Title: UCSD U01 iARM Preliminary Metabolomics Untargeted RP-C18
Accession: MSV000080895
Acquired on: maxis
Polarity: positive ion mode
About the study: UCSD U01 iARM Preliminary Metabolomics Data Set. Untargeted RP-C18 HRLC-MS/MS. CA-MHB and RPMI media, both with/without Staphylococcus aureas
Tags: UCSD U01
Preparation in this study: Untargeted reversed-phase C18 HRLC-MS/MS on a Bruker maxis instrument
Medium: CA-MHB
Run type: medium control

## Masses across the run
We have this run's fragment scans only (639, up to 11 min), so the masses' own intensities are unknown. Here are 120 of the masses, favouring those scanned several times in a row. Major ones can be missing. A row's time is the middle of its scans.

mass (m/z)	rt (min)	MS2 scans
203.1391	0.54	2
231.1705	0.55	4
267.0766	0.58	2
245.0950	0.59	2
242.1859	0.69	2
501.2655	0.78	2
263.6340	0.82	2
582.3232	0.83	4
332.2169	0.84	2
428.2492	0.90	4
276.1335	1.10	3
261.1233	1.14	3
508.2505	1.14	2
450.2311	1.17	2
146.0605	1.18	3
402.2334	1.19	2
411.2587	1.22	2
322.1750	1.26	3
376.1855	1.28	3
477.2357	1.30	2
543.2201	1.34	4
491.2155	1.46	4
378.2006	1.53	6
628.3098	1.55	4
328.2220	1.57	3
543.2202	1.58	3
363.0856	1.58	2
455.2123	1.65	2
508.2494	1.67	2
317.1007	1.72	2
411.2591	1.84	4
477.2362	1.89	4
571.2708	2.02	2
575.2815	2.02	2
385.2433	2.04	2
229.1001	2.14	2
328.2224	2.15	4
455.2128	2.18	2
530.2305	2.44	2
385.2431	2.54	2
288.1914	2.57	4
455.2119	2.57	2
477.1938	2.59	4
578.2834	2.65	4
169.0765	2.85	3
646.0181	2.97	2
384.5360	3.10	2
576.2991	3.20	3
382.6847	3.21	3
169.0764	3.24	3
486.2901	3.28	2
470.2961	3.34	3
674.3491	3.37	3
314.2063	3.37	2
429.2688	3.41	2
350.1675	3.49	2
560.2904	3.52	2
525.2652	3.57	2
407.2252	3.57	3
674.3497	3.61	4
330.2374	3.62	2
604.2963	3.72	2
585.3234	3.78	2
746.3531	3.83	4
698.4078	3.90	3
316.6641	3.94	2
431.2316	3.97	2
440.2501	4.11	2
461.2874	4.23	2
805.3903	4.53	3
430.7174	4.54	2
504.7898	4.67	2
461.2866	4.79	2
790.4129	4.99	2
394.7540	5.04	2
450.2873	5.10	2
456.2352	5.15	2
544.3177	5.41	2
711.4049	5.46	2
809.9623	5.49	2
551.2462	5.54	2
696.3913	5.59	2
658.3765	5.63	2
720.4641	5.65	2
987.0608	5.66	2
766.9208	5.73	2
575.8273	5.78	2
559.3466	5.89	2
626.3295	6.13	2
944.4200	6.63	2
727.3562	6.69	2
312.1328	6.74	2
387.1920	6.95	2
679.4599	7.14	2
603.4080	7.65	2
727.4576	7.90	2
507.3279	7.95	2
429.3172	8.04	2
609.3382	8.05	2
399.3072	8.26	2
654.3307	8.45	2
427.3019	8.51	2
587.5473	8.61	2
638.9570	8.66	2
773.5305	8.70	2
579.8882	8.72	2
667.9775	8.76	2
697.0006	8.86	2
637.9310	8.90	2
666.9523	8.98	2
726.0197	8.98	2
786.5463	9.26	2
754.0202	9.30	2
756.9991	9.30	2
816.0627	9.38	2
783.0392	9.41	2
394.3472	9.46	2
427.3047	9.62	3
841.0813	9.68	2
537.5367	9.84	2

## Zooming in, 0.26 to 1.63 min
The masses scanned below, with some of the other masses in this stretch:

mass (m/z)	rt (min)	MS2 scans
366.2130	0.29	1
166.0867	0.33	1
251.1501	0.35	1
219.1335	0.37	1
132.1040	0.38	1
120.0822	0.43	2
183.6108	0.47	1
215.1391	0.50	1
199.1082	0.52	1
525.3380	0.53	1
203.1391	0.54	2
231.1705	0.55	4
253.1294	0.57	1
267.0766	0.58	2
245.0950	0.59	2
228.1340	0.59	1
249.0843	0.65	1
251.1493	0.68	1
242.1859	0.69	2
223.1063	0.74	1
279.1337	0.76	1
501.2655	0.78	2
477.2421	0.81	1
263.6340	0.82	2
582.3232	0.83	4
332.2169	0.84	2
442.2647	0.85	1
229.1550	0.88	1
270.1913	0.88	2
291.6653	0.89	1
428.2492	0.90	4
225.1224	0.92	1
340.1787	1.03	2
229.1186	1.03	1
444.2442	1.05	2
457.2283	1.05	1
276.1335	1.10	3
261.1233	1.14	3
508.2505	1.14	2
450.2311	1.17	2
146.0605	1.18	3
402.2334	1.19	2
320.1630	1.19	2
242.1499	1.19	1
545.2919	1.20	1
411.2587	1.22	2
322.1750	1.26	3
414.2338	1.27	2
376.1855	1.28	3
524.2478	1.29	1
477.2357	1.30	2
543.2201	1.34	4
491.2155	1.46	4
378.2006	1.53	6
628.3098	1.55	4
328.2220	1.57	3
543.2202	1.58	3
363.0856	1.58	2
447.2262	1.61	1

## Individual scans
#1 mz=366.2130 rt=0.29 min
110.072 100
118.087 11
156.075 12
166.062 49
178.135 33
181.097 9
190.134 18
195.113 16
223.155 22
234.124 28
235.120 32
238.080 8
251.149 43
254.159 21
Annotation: Likely formula C17H27N5O4 ([M+H]+, ion C17H28N5O4+). (p = 0.96).
Chance of each structure for C17H27N5O4 [M+H]+:
CC(C)CC(N)C(=O)NC(Cc1cnc[nH]1)C(=O)N1CCCC1C(=O)O: 0.47
CCC(C)C(N)C(=O)NC(Cc1cnc[nH]1)C(=O)N1CCCC1C(=O)O: 0.11
none of these: 0.42
Assigned peaks:
110.072 C5H8N3+
118.087 C5H12NO2+
166.062 C7H8N3O2+
178.135 C10H16N3+
181.097 C9H13N2O2+
190.134 C11H16N3+
195.113 C10H15N2O2+
223.155 C11H19N4O+
234.124 C12H16N3O2+
235.120 C11H15N4O2+
238.080 C10H12N3O4+
251.149 C12H19N4O2+
254.159 C11H20N5O2+

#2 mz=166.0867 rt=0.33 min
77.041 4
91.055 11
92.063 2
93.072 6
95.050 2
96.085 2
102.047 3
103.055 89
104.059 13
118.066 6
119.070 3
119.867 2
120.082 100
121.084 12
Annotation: [M+H]+ of Phenylalanine (C9H11NO2); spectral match. NC(Cc1ccccc1)C(=O)O Isomers are not excluded.
Assigned peaks:
91.055 C7H7+ benzyl/tropylium
103.055 C8H7+ loss of CH5NO2
120.082 C8H10N+ phenylalanine immonium

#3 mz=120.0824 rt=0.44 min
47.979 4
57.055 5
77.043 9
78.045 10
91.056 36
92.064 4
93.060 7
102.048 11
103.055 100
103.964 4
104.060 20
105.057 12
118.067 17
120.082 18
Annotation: Ion formula C8H10N+; adduct and structure open. (p = 0.92).
Assigned peaks:
91.056 C7H7+ loss of CH3N
103.055 C8H7+ loss of NH3
120.082 C8H10N+ (precursor)

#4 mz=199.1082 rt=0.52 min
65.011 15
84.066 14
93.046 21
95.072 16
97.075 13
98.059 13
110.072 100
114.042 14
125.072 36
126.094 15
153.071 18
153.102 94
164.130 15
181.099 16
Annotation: Likely formula C9H14N2O3 ([M+H]+, ion C9H15N2O3+). (p = 0.79).
Assigned peaks:
93.046 C5H5N2+
97.075 C5H9N2+
98.059 C5H8NO+
125.072 C6H9N2O+ loss of C3H6O2
153.102 C8H13N2O+ loss of CH2O2
181.099 C9H13N2O2+ loss of H2O

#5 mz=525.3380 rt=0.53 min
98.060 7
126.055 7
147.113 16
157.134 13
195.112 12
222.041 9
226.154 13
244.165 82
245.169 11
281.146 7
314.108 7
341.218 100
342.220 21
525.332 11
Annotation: Likely formula C25H44N6O6 ([M+H]+, ion C25H45N6O6+). (p = 0.94).
Chance of each structure for C25H44N6O6 [M+H]+:
CCC(C)C(NC(=O)C(C)N)C(=O)N1CCCC1C(=O)N1CCCC1C(=O)NC(CCCCN)C(=O)O (in silico): 0.15
CC(C)CC(NC(=O)C(C)N)C(=O)N1CCCC1C(=O)N1CCCC1C(=O)NC(CCCCN)C(=O)O (in silico): 0.09
none of these: 0.76
Assigned peaks:
98.060 C5H8NO+
126.055 C6H8NO2+
147.113 C6H15N2O2+
157.134 C8H17N2O+
244.165 C11H22N3O3+
281.146 C9H21N4O6+
314.108 C11H16N5O6+

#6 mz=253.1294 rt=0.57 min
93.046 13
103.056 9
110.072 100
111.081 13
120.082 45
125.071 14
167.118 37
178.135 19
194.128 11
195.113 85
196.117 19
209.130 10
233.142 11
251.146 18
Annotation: Likely formula C11H16N4O3 ([M+H]+, ion C11H17N4O3+). (p = 0.95).
Assigned peaks:
93.046 C5H5N2+
103.056 C8H7+
110.072 C5H8N3+
111.081 C7H11O+
120.082 C8H10N+
125.071 C6H9N2O+
167.118 C9H15N2O+ loss of C2H2N2O2
178.135 C10H16N3+ loss of CHNO3
194.128 C10H16N3O+ loss of CHNO2
195.113 C10H15N2O2+ loss of CH2N2O

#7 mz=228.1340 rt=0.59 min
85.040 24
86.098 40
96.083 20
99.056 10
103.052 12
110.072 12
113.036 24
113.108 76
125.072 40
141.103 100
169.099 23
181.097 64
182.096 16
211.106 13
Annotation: Likely formula C10H17N3O3 ([M+H]+, ion C10H18N3O3+). (p = 0.93).
Chance of each structure for C10H17N3O3 [M+H]+:
CC(C)CC1NC(=O)C(CC(N)=O)NC1=O: 0.13
Cordycedipeptide A, CCC(C)C1NC(=O)C(CC(N)=O)NC1=O: 0.13
none of these: 0.74
Assigned peaks:
85.040 C3H5N2O+
86.098 C5H12N+
96.083 C6H10N+
99.056 C4H7N2O+
110.072 C5H8N3+
113.036 C4H5N2O2+
113.108 C6H13N2+
125.072 C6H9N2O+
141.103 C7H13N2O+ loss of C3H5NO2
169.099 C8H13N2O2+ loss of C2H5NO
181.097 C9H13N2O2+ loss of CH5NO
211.106 C10H15N2O3+ loss of NH3

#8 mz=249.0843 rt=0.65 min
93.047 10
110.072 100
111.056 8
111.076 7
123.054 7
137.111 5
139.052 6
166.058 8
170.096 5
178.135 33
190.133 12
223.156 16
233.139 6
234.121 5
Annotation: Best ion formula, uncertain: C10H14N2NaO4+. Another ion of the same compound would help confirm this. (p = 0.78).
Assigned peaks:
111.056 C5H7N2O+
123.054 C4H8N2NaO+

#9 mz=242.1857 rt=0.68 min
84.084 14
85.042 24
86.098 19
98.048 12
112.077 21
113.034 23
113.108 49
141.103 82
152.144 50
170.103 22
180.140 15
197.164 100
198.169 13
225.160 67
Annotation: Likely formula C12H23N3O2 ([M+H]+, ion C12H24N3O2+). (p = 0.83). Likely class: Carboxylic acids and derivatives.
Chance of each structure for C12H23N3O2 [M+H]+:
3-(4-aminobutyl)-6-(2-methylpropyl)piperazine-2,5-dione, CC(C)CC1NC(=O)C(CCCCN)NC1=O: 0.27
3-(4-aminobutyl)-6-[(2S)-butan-2-yl]piperazine-2,5-dione, CCC(C)C1NC(=O)C(CCCCN)NC1=O (in silico): 0.08
none of these: 0.65
Assigned peaks:
86.098 C5H12N+
112.077 C6H10NO+
113.034 C4H5N2O2+
113.108 C6H13N2+
141.103 C7H13N2O+
152.144 C10H18N+ loss of C2H6N2O2
180.140 C11H18NO+ loss of CH6N2O
197.164 C11H21N2O+ loss of CH3NO
225.160 C12H21N2O2+ loss of NH3

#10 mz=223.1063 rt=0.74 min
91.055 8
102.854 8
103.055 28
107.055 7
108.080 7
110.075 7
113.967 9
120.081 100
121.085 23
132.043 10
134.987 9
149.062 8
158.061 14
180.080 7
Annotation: Likely formula C11H14N2O3 ([M+H]+, ion C11H15N2O3+). (p = 0.82).
Chance of each structure for C11H14N2O3 [M+H]+:
Glycyl-phenylalanine, NCC(=O)NC(Cc1ccccc1)C(=O)O: 0.07
2-(methylcarbamoylamino)-3-phenylpropanoic acid, CNC(=O)NC(Cc1ccccc1)C(=O)O: 0.03
none of these: 0.90
Assigned peaks:
91.055 C7H7+
103.055 C8H7+
108.080 C7H10N+
120.081 C8H10N+
132.043 C8H6NO+ loss of C3H9NO2
149.062 C9H9O2+ loss of C2H6N2O
158.061 C10H8NO+

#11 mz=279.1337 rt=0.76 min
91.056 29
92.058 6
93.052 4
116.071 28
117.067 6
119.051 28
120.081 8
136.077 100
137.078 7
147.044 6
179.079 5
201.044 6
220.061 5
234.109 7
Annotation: [M+H]+ of C14H18N2O4: tyrosyl-proline, NC(Cc1ccc(O)cc1)C(=O)N1CCCC1C(=O)O, or an isomer much like it. (p = 0.90).
Assigned peaks:
91.056 C7H7+
116.071 C5H10NO2+
117.067 C4H9N2O2+
119.051 C8H7O+
120.081 C8H10N+
136.077 C8H10NO+
147.044 C9H7O2+
220.061 C11H10NO4+ loss of C3H9N

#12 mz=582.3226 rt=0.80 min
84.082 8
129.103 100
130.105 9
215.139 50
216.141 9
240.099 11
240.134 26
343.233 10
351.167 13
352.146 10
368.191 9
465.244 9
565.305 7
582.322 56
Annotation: Likely formula C26H43N7O8 ([M+H]+, ion C26H44N7O8+). (p = 0.95). Likely class: Polypeptides.
Assigned peaks:
84.082 C5H10N+
129.103 C6H13N2O+
215.139 C10H19N2O3+
240.134 C11H18N3O3+
352.146 C11H22N5O8+
465.244 C21H33N6O6+
565.305 C26H41N6O8+ loss of NH3
582.322 C26H44N7O8+ (precursor)

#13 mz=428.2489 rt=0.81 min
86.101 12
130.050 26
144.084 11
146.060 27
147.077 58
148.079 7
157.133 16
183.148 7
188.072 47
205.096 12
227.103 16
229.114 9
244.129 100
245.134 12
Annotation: Likely formula C19H33N5O6 ([M+H]+, ion C19H34N5O6+). (p = 0.92).
Chance of each structure for C19H33N5O6 [M+H]+:
CC(C)CC(NC(=O)C(C)N)C(=O)N1CCCC1C(=O)NC(CCC(N)=O)C(=O)O (in silico): 0.13
CCC(C)C(NC(=O)C(C)N)C(=O)N1CCCC1C(=O)NC(CCC(N)=O)C(=O)O (in silico): 0.08
none of these: 0.79
Assigned peaks:
130.050 C5H8NO3+
146.060 C9H8NO+
147.077 C5H11N2O3+
188.072 C11H10NO2+
227.103 C10H15N2O4+
229.114 C5H17N4O6+
244.129 C10H18N3O4+

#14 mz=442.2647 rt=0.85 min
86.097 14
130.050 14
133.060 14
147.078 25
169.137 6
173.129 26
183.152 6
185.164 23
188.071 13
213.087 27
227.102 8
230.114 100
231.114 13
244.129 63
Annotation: Likely formula C20H35N5O6 ([M+H]+, ion C20H36N5O6+). (p = 0.93).
Chance of each structure for C20H35N5O6 [M+H]+:
CCC(C)C(N)C(=O)NC(C(=O)N1CCCC1C(=O)NC(CC(N)=O)C(=O)O)C(C)C (in silico): 0.08
CC(C)CC(N)C(=O)NC(C(=O)N1CCCC1C(=O)NC(CC(N)=O)C(=O)O)C(C)C (in silico): 0.04
none of these: 0.88
Assigned peaks:
86.097 C5H12N+
130.050 C5H8NO3+
133.060 C4H9N2O3+
147.078 C5H11N2O3+
173.129 C8H17N2O2+
183.152 C10H19N2O+
188.071 C11H10NO2+
213.087 C9H13N2O4+
227.102 C10H15N2O4+
230.114 C9H16N3O4+
231.114 C13H15N2O2+

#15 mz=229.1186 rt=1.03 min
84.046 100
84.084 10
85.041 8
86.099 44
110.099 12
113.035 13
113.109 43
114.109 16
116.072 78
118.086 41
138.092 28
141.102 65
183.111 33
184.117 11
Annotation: Ion formula C10H17N2O4+; adduct and structure open. (p = 1.00). Likely class: Carboxylic acids and derivatives.
Chance of each structure for C10H16N2O4 [M+H]+:
3-(3,6-dioxo-5-propan-2-ylpiperazin-2-yl)propanoic acid, CC(C)C1NC(=O)C(CCC(=O)O)NC1=O: 0.19
Pyroglutamylvaline, CC(C)C(NC(=O)C1CCC(=O)N1)C(=O)O: 0.13
none of these: 0.68
Assigned peaks:
84.046 C4H6NO+
85.041 C3H5N2O+
113.035 C4H5N2O2+
113.109 C6H13N2+
116.072 C5H10NO2+
118.086 C5H12NO2+
138.092 C8H12NO+ loss of C2H5NO3
141.102 C7H13N2O+ loss of C3H4O3

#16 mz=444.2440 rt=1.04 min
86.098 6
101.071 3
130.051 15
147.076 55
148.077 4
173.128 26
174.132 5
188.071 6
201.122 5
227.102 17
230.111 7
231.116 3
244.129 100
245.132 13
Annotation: Likely formula C19H33N5O7 ([M+H]+, ion C19H34N5O7+). (p = 0.99).
Chance of each structure for C19H33N5O7 [M+H]+:
CCC(C)C(NC(=O)C(N)CO)C(=O)N1CCCC1C(=O)NC(CCC(N)=O)C(=O)O (in silico): 0.13
CC(C)CC(NC(=O)C(N)CO)C(=O)N1CCCC1C(=O)NC(CCC(N)=O)C(=O)O (in silico): 0.06
none of these: 0.81
Assigned peaks:
86.098 C5H12N+
130.051 C5H8NO3+
147.076 C5H11N2O3+
173.128 C8H17N2O2+
188.071 C11H10NO2+

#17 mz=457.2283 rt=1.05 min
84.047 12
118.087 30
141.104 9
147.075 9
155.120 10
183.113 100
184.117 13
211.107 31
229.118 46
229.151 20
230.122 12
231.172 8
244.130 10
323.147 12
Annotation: Ion formula C20H33N4O8+; adduct and structure open. Another ion of the same compound would help confirm this. (p = 0.95).
Assigned peaks:
118.087 C5H12NO2+
141.104 C7H13N2O+
147.075 C5H11N2O3+
183.113 C9H15N2O2+
211.107 C10H15N2O3+
229.118 C10H17N2O4+
231.172 C11H23N2O3+
244.130 C10H18N3O4+

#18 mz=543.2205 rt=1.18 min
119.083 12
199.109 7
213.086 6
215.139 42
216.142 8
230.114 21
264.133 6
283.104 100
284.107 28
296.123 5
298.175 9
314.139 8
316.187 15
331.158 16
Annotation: [2M+Na]+ of C14H16N2O3; probably cyclo(tyrosyl-prolyl), O=C1NC(Cc2ccc(O)cc2)C(=O)N2CCCC12 or a near isomer. Another ion of the same compound would help confirm this. (p = 0.85)

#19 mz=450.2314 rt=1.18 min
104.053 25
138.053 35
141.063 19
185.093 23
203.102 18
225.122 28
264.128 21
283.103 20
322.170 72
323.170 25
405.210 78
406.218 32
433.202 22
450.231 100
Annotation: Likely formula C19H33N5O6 ([M+Na]+, ion C19H33N5NaO6+). A better scan would help confirm this. (p = 0.91).
Chance of each structure for C19H33N5O6 [M+Na]+:
CC(C)CC(NC(=O)C(C)N)C(=O)N1CCCC1C(=O)NC(CCC(N)=O)C(=O)O (in silico): 0.12
CCC(C)C(NC(=O)C(C)N)C(=O)N1CCCC1C(=O)NC(CCC(N)=O)C(=O)O (in silico): 0.04
none of these: 0.84
Assigned peaks:
264.128 C6H19N5NaO5+
405.210 C18H30N4NaO5+ loss of CH3NO
433.202 C19H30N4NaO6+ loss of NH3
450.231 C19H33N5NaO6+ (precursor)

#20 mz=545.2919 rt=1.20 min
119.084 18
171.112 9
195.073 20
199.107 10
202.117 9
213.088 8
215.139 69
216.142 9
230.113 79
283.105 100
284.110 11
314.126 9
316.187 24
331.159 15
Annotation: Likely formula C23H40N6O9 ([M+H]+, ion C23H41N6O9+). (p = 0.93).
Chance of each structure for C23H40N6O9 [M+H]+:
CC(C)C(NC(=O)C1CCCN1C(=O)C(NC(=O)C(CCC(N)=O)NC(=O)C(N)C(C)O)C(C)O)C(=O)O (in silico): 0.18
none of these: 0.82
Assigned peaks:
195.073 C4H11N4O5+
199.107 C9H15N2O3+
215.139 C10H19N2O3+
314.126 C14H20NO7+
331.159 C8H23N6O8+

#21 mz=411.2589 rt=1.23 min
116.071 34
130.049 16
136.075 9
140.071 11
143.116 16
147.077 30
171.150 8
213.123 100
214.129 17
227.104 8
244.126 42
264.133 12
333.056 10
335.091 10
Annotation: Tentatively CC(C)C(N)C(=O)NC(C(=O)N1CCCC1C(=O)N1CCCC1C(=O)O)C(C)C or a related isomer (C20H34N4O5, [M+H]+). A better scan would help confirm this. (p = 0.65).
Assigned peaks:
116.071 C5H10NO2+
140.071 C7H10NO2+
147.077 C5H11N2O3+
171.150 C9H19N2O+
227.104 C10H15N2O4+
264.133 C13H18N3O3+

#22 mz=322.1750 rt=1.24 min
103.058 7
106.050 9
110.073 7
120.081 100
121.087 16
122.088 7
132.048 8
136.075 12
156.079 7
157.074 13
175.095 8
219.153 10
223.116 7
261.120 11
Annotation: Likely formula C16H23N3O4 ([M+H]+, ion C16H24N3O4+). A better scan would help confirm this. (p = 0.77).
Assigned peaks:
106.050 C3H8NO3+
120.081 C8H10N+
136.075 C8H10NO+

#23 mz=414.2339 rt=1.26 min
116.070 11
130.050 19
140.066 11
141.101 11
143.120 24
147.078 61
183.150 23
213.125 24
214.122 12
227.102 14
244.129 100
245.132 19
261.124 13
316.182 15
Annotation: Likely formula C18H31N5O6 ([M+H]+, ion C18H32N5O6+). A better scan would help confirm this. (p = 0.93).
Chance of each structure for C18H31N5O6 [M+H]+:
CCC(C)C(NC(=O)CN)C(=O)N1CCCC1C(=O)NC(CCC(N)=O)C(=O)O (in silico): 0.10
CC(C)CC(NC(=O)CN)C(=O)N1CCCC1C(=O)NC(CCC(N)=O)C(=O)O (in silico): 0.09
none of these: 0.81
Assigned peaks:
116.070 C5H10NO2+
130.050 C5H8NO3+
143.120 C7H15N2O+
147.078 C5H11N2O3+
183.150 C10H19N2O+
213.125 C10H17N2O3+
214.122 C14H16NO+
227.102 C10H15N2O4+

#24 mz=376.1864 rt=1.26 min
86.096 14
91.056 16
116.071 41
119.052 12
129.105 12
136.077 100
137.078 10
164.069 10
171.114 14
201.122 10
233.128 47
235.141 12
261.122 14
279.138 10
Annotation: Best ion formula, uncertain: C19H26N3O5+. (p = 0.58).
Chance of each structure for C19H25N3O5 [M+H]+:
Tyr-Pro-Pro, NC(Cc1ccc(O)cc1)C(=O)N1CCCC1C(=O)N1CCCC1C(=O)O: 0.38
Pro-Tyr-Pro, O=C(NC(Cc1ccc(O)cc1)C(=O)N1CCCC1C(=O)O)C1CCCN1: 0.04
none of these: 0.58
Assigned peaks:
86.096 C5H12N+
91.056 C7H7+
116.071 C5H10NO2+
136.077 C8H10NO+
171.114 C8H15N2O2+
201.122 C9H17N2O3+
233.128 C13H17N2O2+
261.122 C14H17N2O3+

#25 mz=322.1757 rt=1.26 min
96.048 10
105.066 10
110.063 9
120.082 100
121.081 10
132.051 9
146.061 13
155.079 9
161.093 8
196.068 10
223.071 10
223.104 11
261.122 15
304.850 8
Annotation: Likely formula C16H23N3O4 ([M+H]+, ion C16H24N3O4+). A better scan would help confirm this. (p = 0.77).
Assigned peaks:
105.066 C3H9N2O2+
120.082 C8H10N+
146.061 C9H8NO+
161.093 C6H13N2O3+
223.071 C10H11N2O4+ loss of C6H13N
261.122 C14H17N2O3+ loss of C2H7NO

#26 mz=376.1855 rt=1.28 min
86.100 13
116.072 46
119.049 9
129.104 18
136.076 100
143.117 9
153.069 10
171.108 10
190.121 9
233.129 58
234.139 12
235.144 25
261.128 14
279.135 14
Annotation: Tentatively Pro-Tyr-Pro, O=C(NC(Cc1ccc(O)cc1)C(=O)N1CCCC1C(=O)O)C1CCCN1 or a related isomer (C19H25N3O5, [M+H]+). (p = 0.50).
Chance of each structure for C19H25N3O5 [M+H]+:
Pro-Tyr-Pro, O=C(NC(Cc1ccc(O)cc1)C(=O)N1CCCC1C(=O)O)C1CCCN1: 0.43
Tyr-Pro-Pro, NC(Cc1ccc(O)cc1)C(=O)N1CCCC1C(=O)N1CCCC1C(=O)O: 0.03
none of these: 0.54
Assigned peaks:
116.072 C5H10NO2+
119.049 C8H7O+
129.104 C6H13N2O+
136.076 C8H10NO+
143.117 C7H15N2O+
153.069 C12H9+
233.129 C13H17N2O2+
235.144 C13H19N2O2+
279.135 C14H19N2O4+ loss of C5H7NO

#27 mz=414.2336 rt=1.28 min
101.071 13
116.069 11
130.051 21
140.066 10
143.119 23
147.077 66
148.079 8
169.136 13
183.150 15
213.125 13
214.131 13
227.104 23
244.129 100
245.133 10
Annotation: Likely formula C18H31N5O6 ([M+H]+, ion C18H32N5O6+). (p = 0.96).
Chance of each structure for C18H31N5O6 [M+H]+:
CCC(C)C(NC(=O)CN)C(=O)N1CCCC1C(=O)NC(CCC(N)=O)C(=O)O (in silico): 0.11
CC(C)CC(NC(=O)CN)C(=O)N1CCCC1C(=O)NC(CCC(N)=O)C(=O)O (in silico): 0.10
none of these: 0.79
Assigned peaks:
101.071 C4H9N2O+
130.051 C5H8NO3+
143.119 C7H15N2O+
147.077 C5H11N2O3+
169.136 C9H17N2O+
183.150 C10H19N2O+
213.125 C10H17N2O3+
214.131 C8H16N5O2+
227.104 C10H15N2O4+
244.129 C10H18N3O4+

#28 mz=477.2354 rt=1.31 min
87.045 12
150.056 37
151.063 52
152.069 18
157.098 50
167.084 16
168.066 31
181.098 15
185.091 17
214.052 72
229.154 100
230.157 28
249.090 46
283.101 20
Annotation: Likely formula C20H36N4O7S ([M+H]+, ion C20H37N4O7S+). (p = 0.82).
Assigned peaks:
87.045 C4H7O2+
150.056 C8H8NO2+
157.098 C7H13N2O2+
168.066 C8H10NO3+
181.098 C9H13N2O2+
185.091 C8H13N2O3+
229.154 C11H21N2O3+
283.101 C14H19O4S+

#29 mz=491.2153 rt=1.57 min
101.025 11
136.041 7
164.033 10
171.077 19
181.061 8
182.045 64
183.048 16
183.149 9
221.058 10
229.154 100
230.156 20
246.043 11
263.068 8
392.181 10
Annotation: Likely formula C20H34N4O8S ([M+H]+, ion C20H35N4O8S+). (p = 0.96).
Assigned peaks:
101.025 C4H5O3+
136.041 C7H6NO2+
171.077 C7H11N2O3+
181.061 C8H9N2O3+
182.045 C8H8NO4+
183.149 C10H19N2O+
229.154 C11H21N2O3+
392.181 C19H26N3O6+

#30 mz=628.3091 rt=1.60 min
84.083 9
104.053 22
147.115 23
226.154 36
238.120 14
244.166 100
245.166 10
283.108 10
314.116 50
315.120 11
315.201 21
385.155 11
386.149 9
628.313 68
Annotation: Likely formula C27H45N7O8S ([M+H]+, ion C27H46N7O8S+). (p = 0.92).
Chance of each structure for C27H45N7O8S [M+H]+:
CSCCC(NC(=O)C(C)NC(=O)C1CCC(=O)N1)C(=O)NC(C)C(=O)N1CCCC1C(=O)NC(CCCCN)C(=O)O (in silico): 0.20
none of these: 0.80
Assigned peaks:
84.083 C5H10N+
104.053 C4H10NS+
147.115 C6H15N2O2+
244.166 C11H22N3O3+
245.166 C15H21N2O+
628.313 C27H46N7O8S+ (precursor)

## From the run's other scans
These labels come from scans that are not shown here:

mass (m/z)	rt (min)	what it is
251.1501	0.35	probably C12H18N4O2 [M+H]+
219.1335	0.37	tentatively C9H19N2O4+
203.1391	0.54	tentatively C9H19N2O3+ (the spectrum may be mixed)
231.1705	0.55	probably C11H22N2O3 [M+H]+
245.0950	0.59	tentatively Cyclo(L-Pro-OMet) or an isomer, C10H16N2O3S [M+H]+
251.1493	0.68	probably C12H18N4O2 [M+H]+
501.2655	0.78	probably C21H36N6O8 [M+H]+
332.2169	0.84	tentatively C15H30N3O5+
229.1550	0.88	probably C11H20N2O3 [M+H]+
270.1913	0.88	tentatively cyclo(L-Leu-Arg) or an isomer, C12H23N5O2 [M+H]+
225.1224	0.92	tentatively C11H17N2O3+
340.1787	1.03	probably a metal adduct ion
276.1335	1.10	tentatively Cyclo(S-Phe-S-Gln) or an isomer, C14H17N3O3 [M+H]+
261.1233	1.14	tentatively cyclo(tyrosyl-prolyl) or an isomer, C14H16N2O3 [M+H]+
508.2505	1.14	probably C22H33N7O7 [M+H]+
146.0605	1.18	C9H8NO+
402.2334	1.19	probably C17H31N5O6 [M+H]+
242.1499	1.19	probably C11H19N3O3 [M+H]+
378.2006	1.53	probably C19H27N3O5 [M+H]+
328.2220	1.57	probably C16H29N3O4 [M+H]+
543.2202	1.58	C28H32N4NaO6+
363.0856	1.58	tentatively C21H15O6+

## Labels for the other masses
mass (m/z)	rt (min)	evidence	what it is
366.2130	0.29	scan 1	probably C17H27N5O4 [M+H]+
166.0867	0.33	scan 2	putatively Phenylalanine, C9H11NO2 [M+H]+
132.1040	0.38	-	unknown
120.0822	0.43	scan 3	C8H10N+
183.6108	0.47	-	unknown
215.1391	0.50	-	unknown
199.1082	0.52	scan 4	probably C9H14N2O3 [M+H]+
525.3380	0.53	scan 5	probably C25H44N6O6 [M+H]+
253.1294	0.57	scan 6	probably C11H16N4O3 [M+H]+
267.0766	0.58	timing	probably [M+Na]+ of the molecule that gives 245.0950 (tentatively Cyclo(L-Pro-OMet) or an isomer)
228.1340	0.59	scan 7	probably C10H17N3O3 [M+H]+
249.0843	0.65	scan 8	tentatively C10H14N2NaO4+
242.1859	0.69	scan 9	probably C12H23N3O2 [M+H]+
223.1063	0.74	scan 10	probably C11H14N2O3 [M+H]+
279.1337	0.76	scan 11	tyrosyl-proline or an isomer, C14H18N2O4 [M+H]+
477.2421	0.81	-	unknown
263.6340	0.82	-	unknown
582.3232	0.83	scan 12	probably C26H43N7O8 [M+H]+
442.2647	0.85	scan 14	probably C20H35N5O6 [M+H]+
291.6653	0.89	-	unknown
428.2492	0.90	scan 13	probably C19H33N5O6 [M+H]+
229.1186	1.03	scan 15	C10H17N2O4+
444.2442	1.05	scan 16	probably C19H33N5O7 [M+H]+
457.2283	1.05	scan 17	probably C20H33N4O8+
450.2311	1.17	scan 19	probably C19H33N5O6 [M+Na]+
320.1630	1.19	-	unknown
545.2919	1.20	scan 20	probably C23H40N6O9 [M+H]+
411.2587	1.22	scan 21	tentatively CC(C)C(N)C(=O)NC(C(=O)N1CCCC1C(=O)N1CCCC1C(=O)O)C(C)C or an isomer, C20H34N4O5 [M+H]+
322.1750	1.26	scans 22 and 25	probably C16H23N3O4 [M+H]+
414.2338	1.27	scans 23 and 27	probably C18H31N5O6 [M+H]+
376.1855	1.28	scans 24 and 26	tentatively Pro-Tyr-Pro or an isomer, C19H25N3O5 [M+H]+
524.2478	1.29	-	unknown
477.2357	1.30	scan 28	probably C20H36N4O7S [M+H]+
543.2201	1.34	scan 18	likely cyclo(tyrosyl-prolyl) or an isomer, C14H16N2O3 [2M+Na]+
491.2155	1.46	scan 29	probably C20H34N4O8S [M+H]+
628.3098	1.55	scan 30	probably C27H45N7O8S [M+H]+
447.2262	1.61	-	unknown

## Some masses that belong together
- At 0.59 min, 2 masses probably come from one molecule, tentatively Cyclo(L-Pro-OMet) or an isomer (C10H16N2O3S): 245.0950 [M+H]+ and 267.0766 [M+Na]+.